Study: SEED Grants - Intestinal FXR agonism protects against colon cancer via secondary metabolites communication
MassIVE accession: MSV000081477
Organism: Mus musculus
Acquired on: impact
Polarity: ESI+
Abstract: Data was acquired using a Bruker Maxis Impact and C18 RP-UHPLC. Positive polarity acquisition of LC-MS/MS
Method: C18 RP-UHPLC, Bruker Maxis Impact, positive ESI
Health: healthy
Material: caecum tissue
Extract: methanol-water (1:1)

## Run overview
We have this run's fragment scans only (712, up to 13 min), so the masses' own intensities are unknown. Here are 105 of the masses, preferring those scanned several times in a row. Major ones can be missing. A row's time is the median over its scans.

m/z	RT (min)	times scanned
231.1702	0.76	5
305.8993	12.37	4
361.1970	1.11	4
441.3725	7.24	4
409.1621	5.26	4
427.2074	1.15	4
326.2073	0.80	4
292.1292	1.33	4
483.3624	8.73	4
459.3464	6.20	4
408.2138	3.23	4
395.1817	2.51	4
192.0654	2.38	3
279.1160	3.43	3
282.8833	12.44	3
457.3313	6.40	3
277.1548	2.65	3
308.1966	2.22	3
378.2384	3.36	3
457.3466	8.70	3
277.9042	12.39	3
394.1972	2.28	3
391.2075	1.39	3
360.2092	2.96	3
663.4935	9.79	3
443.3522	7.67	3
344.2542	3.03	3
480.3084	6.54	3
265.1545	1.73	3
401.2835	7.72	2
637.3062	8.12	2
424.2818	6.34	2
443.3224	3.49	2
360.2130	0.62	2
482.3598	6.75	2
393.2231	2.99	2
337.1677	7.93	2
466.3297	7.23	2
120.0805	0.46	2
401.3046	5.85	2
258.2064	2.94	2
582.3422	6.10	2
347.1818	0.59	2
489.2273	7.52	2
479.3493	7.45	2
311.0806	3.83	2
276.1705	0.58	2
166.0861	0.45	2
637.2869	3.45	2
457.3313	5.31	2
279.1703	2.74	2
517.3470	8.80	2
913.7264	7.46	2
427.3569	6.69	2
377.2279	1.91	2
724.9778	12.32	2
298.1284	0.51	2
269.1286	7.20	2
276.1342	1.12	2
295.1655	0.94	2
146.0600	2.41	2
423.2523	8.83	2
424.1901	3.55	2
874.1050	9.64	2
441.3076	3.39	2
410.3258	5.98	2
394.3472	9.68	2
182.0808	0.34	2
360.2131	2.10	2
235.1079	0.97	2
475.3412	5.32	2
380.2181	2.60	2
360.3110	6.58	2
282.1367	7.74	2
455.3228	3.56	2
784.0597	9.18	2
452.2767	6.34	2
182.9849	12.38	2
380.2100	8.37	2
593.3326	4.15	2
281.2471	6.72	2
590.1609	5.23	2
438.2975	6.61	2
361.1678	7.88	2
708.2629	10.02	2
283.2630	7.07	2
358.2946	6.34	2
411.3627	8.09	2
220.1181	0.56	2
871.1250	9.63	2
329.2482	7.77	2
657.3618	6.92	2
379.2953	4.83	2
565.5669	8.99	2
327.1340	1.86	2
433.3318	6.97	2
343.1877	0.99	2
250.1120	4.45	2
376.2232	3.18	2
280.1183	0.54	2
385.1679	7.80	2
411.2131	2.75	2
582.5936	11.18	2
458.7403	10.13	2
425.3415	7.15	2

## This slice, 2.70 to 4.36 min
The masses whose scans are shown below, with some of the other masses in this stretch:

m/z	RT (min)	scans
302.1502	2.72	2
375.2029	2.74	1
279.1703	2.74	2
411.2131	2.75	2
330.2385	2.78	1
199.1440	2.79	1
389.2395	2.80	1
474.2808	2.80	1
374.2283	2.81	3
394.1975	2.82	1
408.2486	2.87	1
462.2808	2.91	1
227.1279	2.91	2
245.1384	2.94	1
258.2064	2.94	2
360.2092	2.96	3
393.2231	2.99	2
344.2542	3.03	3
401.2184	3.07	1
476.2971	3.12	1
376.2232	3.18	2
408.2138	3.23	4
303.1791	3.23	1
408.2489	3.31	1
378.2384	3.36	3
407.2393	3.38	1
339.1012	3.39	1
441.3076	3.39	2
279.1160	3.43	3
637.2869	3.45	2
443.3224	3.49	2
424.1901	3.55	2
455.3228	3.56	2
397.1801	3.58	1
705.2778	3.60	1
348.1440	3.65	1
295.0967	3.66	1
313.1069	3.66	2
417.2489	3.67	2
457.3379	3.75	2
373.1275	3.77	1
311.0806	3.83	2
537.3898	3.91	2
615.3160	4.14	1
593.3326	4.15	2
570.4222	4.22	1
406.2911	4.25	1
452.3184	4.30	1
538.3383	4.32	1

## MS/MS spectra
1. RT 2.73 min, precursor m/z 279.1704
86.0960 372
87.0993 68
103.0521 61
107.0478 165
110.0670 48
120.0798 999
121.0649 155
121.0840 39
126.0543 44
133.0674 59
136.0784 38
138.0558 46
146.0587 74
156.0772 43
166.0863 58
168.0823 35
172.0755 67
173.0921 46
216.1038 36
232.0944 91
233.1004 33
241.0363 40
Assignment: Ion C15H23N2O3+, likely [M+H]+ of C15H22N2O3; structure open. Estimated probability 0.91.
Chance of each structure for C15H22N2O3 [M+H]+: 0.15 H-Leu-Phe-OH, CC(C)CC(N)C(=O)NC(Cc1ccccc1)C(=O)O | 0.06 2-(2-aminohexanoylamino)-3-phenylpropanoic acid, CCCCC(N)C(=O)NC(Cc1ccccc1)C(=O)O | 0.04 H-Ile-Phe, CCC(C)C(N)C(=O)NC(Cc1ccccc1)C(=O)O | 0.04 Phenylalanylisoleucine, CCC(C)C(NC(=O)C(N)Cc1ccccc1)C(=O)O | 0.03 H-Phe-Leu-OH, CC(C)CC(NC(=O)C(N)Cc1ccccc1)C(=O)O | 0.68 something else

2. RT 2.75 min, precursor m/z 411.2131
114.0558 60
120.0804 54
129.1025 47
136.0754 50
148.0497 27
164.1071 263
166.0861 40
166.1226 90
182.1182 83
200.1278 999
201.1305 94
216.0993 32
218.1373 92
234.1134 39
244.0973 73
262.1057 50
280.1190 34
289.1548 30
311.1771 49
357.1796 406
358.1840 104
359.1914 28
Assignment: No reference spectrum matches. No confident formula. Low-mass fragments fit 166.1226 C10H16NO+, 164.1071 C10H14NO+, 120.0804 C8H10N+.

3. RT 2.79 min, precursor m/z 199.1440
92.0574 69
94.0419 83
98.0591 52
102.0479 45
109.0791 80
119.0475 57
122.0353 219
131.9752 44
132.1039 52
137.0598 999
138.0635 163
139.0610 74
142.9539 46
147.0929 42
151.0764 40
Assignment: Best ion formula, uncertain: C10H19N2O2+. This ion alone may not settle the call. Much of the strong signal is not assigned to this ion.

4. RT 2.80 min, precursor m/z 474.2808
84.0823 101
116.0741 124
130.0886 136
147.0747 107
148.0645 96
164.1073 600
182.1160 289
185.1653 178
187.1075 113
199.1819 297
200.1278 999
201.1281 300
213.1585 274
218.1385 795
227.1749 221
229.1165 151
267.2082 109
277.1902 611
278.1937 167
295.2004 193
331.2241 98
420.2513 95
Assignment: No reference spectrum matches. No confident formula. Low-mass fragments fit 164.1073 C10H14NO+.

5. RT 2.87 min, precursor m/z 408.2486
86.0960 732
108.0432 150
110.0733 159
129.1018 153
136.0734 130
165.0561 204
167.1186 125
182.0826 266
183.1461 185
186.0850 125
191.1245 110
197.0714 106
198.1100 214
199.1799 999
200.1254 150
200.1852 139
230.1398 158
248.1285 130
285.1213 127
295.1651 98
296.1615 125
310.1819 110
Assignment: Fragment formulas: 199.1799 C11H23N2O+, 129.1018 C6H13N2O+, 86.0960 C5H12N+. Best ion formula, uncertain: C21H34N3O5+. Estimated probability 0.80.
Chance of each structure for C21H33N3O5 [M+H]+: 0.15 Ile-Ile-Tyr, CCC(C)C(N)C(=O)NC(C(=O)NC(Cc1ccc(O)cc1)C(=O)O)C(C)CC | 0.15 Leu-Ile-Tyr, CCC(C)C(NC(=O)C(N)CC(C)C)C(=O)NC(Cc1ccc(O)cc1)C(=O)O | 0.15 Ile-Leu-Tyr, CCC(C)C(N)C(=O)NC(CC(C)C)C(=O)NC(Cc1ccc(O)cc1)C(=O)O | 0.13 Leu-Leu-Tyr, CC(C)CC(N)C(=O)NC(CC(C)C)C(=O)NC(Cc1ccc(O)cc1)C(=O)O | 0.42 something else

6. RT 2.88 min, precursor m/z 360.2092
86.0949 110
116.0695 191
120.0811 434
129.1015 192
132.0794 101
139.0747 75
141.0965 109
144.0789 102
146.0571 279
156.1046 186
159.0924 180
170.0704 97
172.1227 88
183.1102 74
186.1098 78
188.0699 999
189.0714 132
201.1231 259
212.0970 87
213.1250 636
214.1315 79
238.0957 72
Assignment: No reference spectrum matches. No confident formula. Low-mass fragments fit 170.0704 C10H8N3+, 120.0811 C8H10N+. Often a marker: 120.0811 (phenylalanine immonium); isomers are possible.

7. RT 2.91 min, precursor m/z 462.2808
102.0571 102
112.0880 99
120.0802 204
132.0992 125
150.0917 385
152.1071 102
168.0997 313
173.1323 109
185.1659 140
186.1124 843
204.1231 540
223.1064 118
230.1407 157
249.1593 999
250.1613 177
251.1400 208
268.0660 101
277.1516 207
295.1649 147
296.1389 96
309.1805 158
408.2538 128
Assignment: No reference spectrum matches. No confident formula. Low-mass fragments fit 173.1323 C13H17+, 152.1071 C9H14NO+, 150.0917 C9H12NO+, 120.0802 C8H10N+. Often a marker: 120.0802 (phenylalanine immonium); isomers are possible.

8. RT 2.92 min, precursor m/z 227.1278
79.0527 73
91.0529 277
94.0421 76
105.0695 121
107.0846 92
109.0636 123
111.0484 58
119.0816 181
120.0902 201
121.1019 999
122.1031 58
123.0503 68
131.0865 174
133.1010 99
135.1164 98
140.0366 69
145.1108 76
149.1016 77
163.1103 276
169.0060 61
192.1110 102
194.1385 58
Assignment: Assigned ions: 135.1164 C10H15+, 133.1010 C10H13+, 109.0636 C7H9O+, 105.0695 C8H9+. The ion is C12H19O4+.

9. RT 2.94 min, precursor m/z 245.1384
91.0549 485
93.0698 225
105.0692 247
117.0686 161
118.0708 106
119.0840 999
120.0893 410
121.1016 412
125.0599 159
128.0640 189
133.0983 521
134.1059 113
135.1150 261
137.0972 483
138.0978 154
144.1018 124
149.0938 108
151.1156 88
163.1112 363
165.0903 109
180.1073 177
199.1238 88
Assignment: Best ion formula, uncertain: C12H21O5+. Much of the strong signal is not assigned to this ion.

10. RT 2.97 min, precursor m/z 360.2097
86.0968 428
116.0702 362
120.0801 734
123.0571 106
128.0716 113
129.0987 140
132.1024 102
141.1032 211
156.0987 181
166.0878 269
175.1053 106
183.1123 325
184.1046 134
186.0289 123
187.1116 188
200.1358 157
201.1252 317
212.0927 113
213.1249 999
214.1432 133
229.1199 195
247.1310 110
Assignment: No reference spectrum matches. No confident formula. Low-mass fragments fit 120.0801 C8H10N+, 116.0702 C5H10NO2+, 86.0968 C5H12N+. Often a marker: 120.0801 (phenylalanine immonium), 86.0968 (leucine or isoleucine immonium); isomers are possible.

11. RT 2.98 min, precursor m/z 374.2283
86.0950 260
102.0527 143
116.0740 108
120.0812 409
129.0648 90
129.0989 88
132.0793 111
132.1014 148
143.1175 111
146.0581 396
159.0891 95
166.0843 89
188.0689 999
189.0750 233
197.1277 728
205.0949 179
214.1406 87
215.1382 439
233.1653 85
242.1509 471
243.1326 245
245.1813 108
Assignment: Best ion formula, uncertain: C17H32N3O6+. Estimated probability 0.54.
Chance of each structure for C17H31N3O6 [M+H]+: 0.16 Ile-Glu-Leu, CCC(C)C(N)C(=O)NC(CCC(=O)O)C(=O)NC(CC(C)C)C(=O)O | 0.08 Glu-Ile-Leu, CCC(C)C(NC(=O)C(N)CCC(=O)O)C(=O)NC(CC(C)C)C(=O)O | 0.06 Glu-Leu-Ile, CCC(C)C(NC(=O)C(CC(C)C)NC(=O)C(N)CCC(=O)O)C(=O)O | 0.70 something else

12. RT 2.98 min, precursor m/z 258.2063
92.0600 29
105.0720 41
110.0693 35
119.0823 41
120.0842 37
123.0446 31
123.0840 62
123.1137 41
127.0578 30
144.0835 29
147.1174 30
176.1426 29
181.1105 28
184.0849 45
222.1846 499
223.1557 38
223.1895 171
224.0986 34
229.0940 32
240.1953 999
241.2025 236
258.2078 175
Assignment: Ion C14H28NO3+, likely [M+H]+ of C14H27NO3; structure open. Estimated probability 0.86.
Chance of each structure for C14H27NO3 [M+H]+: 0.12 CC1NC(CCCCCCCC(=O)O)CCC1O | 0.88 something else

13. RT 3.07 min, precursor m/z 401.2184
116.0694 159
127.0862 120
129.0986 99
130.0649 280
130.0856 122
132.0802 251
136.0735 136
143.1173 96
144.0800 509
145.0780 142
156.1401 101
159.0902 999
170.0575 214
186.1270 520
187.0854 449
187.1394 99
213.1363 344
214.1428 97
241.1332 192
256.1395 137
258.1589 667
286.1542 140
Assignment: The ion is C21H29N4O4+. Estimated probability 0.99.

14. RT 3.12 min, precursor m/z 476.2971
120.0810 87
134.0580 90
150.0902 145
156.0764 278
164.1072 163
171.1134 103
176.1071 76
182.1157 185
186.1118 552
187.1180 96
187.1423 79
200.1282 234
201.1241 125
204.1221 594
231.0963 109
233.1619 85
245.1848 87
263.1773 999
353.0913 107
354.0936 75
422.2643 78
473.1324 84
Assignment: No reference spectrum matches. No confident formula. Low-mass fragments fit 164.1072 C10H14NO+, 156.0764 C6H10N3O2+, 120.0810 C8H10N+.

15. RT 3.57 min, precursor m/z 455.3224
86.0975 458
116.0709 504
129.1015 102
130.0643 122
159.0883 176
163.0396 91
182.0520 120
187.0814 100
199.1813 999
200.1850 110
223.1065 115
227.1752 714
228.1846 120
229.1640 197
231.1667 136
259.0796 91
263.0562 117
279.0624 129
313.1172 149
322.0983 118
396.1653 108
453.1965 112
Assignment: Assigned ions: 227.1752 C12H23N2O2+, 116.0709 C5H10NO2+. Best ion formula, uncertain: C23H43N4O5+.

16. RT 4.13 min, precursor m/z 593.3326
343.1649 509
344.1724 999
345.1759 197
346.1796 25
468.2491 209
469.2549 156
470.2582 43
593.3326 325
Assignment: Fragment formulas: 468.2491 C26H34N3O5+, 343.1649 C19H23N2O4+. Ion C33H45N4O6+, likely [M+H]+ of C33H44N4O6; structure open. Estimated probability 0.74.
Chance of each structure for C33H44N4O6 [M+H]+: 0.16 CCC1=C(C)C(Cc2[nH]c(C=C3N=C(CC4NC(=O)C(C)C4CC)C(C)=C3CCC(=O)O)c(CCC(=O)O)c2C)NC1=O (in silico) | 0.84 something else

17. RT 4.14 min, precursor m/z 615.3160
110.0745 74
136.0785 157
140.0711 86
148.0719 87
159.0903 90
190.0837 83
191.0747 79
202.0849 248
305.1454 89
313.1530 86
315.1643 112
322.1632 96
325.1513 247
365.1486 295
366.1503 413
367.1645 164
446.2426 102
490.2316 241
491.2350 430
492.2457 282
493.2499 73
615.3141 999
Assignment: Elutes with scan 16, and the two masses fit one molecule, C33H44N4O6, as [M+H]+ there and [M+Na]+ here. The ion is then C33H44N4NaO6+.

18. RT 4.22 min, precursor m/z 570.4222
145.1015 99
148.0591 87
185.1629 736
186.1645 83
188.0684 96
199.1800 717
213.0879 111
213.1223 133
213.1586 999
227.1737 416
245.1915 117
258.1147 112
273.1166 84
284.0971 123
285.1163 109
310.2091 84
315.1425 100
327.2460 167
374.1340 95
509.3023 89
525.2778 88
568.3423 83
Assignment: Best ion formula, uncertain: C29H56N5O6+. Estimated probability 0.52.

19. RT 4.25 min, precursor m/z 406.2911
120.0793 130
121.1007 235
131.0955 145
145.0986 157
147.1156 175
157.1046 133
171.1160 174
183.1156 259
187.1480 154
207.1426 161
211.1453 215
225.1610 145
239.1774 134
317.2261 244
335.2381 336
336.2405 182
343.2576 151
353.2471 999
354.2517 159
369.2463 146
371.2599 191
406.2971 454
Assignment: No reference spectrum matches. No confident formula. Low-mass fragments fit 171.1160 C13H15+, 121.1007 C9H13+.

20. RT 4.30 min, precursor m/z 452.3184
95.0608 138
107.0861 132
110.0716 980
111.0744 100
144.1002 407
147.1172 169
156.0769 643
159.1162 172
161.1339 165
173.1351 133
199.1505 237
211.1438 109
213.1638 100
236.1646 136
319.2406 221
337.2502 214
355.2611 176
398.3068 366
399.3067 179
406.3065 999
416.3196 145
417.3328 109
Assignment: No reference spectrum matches. No confident formula. Low-mass fragments fit 159.1162 C12H15+, 147.1172 C11H15+, 95.0608 C5H7N2+.

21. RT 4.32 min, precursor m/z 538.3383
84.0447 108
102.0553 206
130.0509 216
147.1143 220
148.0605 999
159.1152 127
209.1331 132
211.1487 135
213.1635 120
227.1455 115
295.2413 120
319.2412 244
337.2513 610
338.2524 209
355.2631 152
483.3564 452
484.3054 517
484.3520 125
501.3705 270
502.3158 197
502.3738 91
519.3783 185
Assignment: Ion C29H48NO8+, likely [M+H]+ of C29H47NO8; structure open.

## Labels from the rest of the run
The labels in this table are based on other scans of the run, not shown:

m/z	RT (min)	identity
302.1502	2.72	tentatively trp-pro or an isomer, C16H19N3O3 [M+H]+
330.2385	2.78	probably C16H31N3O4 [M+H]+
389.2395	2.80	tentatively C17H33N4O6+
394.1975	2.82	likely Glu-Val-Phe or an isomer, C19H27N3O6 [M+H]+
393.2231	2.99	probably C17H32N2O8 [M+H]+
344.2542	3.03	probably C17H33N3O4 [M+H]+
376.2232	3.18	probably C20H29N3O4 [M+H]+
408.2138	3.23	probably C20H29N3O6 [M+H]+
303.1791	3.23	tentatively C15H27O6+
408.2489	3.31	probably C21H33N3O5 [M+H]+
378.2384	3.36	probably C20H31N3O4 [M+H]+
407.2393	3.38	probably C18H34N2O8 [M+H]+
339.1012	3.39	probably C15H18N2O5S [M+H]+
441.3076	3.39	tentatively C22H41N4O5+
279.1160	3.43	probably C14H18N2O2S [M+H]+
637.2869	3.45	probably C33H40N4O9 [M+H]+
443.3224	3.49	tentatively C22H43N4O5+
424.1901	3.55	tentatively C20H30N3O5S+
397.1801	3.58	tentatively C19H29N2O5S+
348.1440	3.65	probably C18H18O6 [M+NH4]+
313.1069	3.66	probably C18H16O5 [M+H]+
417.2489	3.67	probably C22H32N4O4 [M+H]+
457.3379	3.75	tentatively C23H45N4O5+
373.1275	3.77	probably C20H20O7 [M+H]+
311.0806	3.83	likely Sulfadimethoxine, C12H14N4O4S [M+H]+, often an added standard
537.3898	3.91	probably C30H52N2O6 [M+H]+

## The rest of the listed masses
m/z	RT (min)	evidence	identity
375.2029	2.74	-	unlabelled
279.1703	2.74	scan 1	probably C15H22N2O3 [M+H]+
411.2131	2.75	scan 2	unlabelled
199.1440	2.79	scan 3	tentatively C10H19N2O2+ (the spectrum may be mixed)
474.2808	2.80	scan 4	unlabelled
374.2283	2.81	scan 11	tentatively C17H32N3O6+
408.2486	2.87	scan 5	tentatively C21H34N3O5+
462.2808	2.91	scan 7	unlabelled
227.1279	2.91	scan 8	probably C12H19O4+
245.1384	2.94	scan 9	tentatively C12H21O5+ (the spectrum may be mixed)
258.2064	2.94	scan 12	probably C14H27NO3 [M+H]+
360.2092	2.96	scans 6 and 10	unlabelled
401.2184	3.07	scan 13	C21H29N4O4+
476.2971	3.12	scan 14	unlabelled
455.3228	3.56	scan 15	tentatively C23H43N4O5+
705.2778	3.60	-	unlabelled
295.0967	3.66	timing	probably [M+H-H2O]+ of the molecule that gives 313.1069 (C18H16O5)
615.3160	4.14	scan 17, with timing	probably [M+Na]+ of the molecule that gives 593.3326 (C33H44N4O6)
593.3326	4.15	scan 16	probably C33H44N4O6 [M+H]+
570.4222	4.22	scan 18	tentatively C29H56N5O6+
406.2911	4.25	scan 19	unlabelled
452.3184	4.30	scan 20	unlabelled
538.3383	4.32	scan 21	probably C29H47NO8 [M+H]+

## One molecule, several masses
- At 3.66 min, 2 masses probably come from one molecule, C18H16O5: 313.1069 [M+H]+ and 295.0967 [M+H-H2O]+.
- At 4.15 min, 2 masses probably come from one molecule, C33H44N4O6: 593.3326 [M+H]+ and 615.3160 [M+Na]+.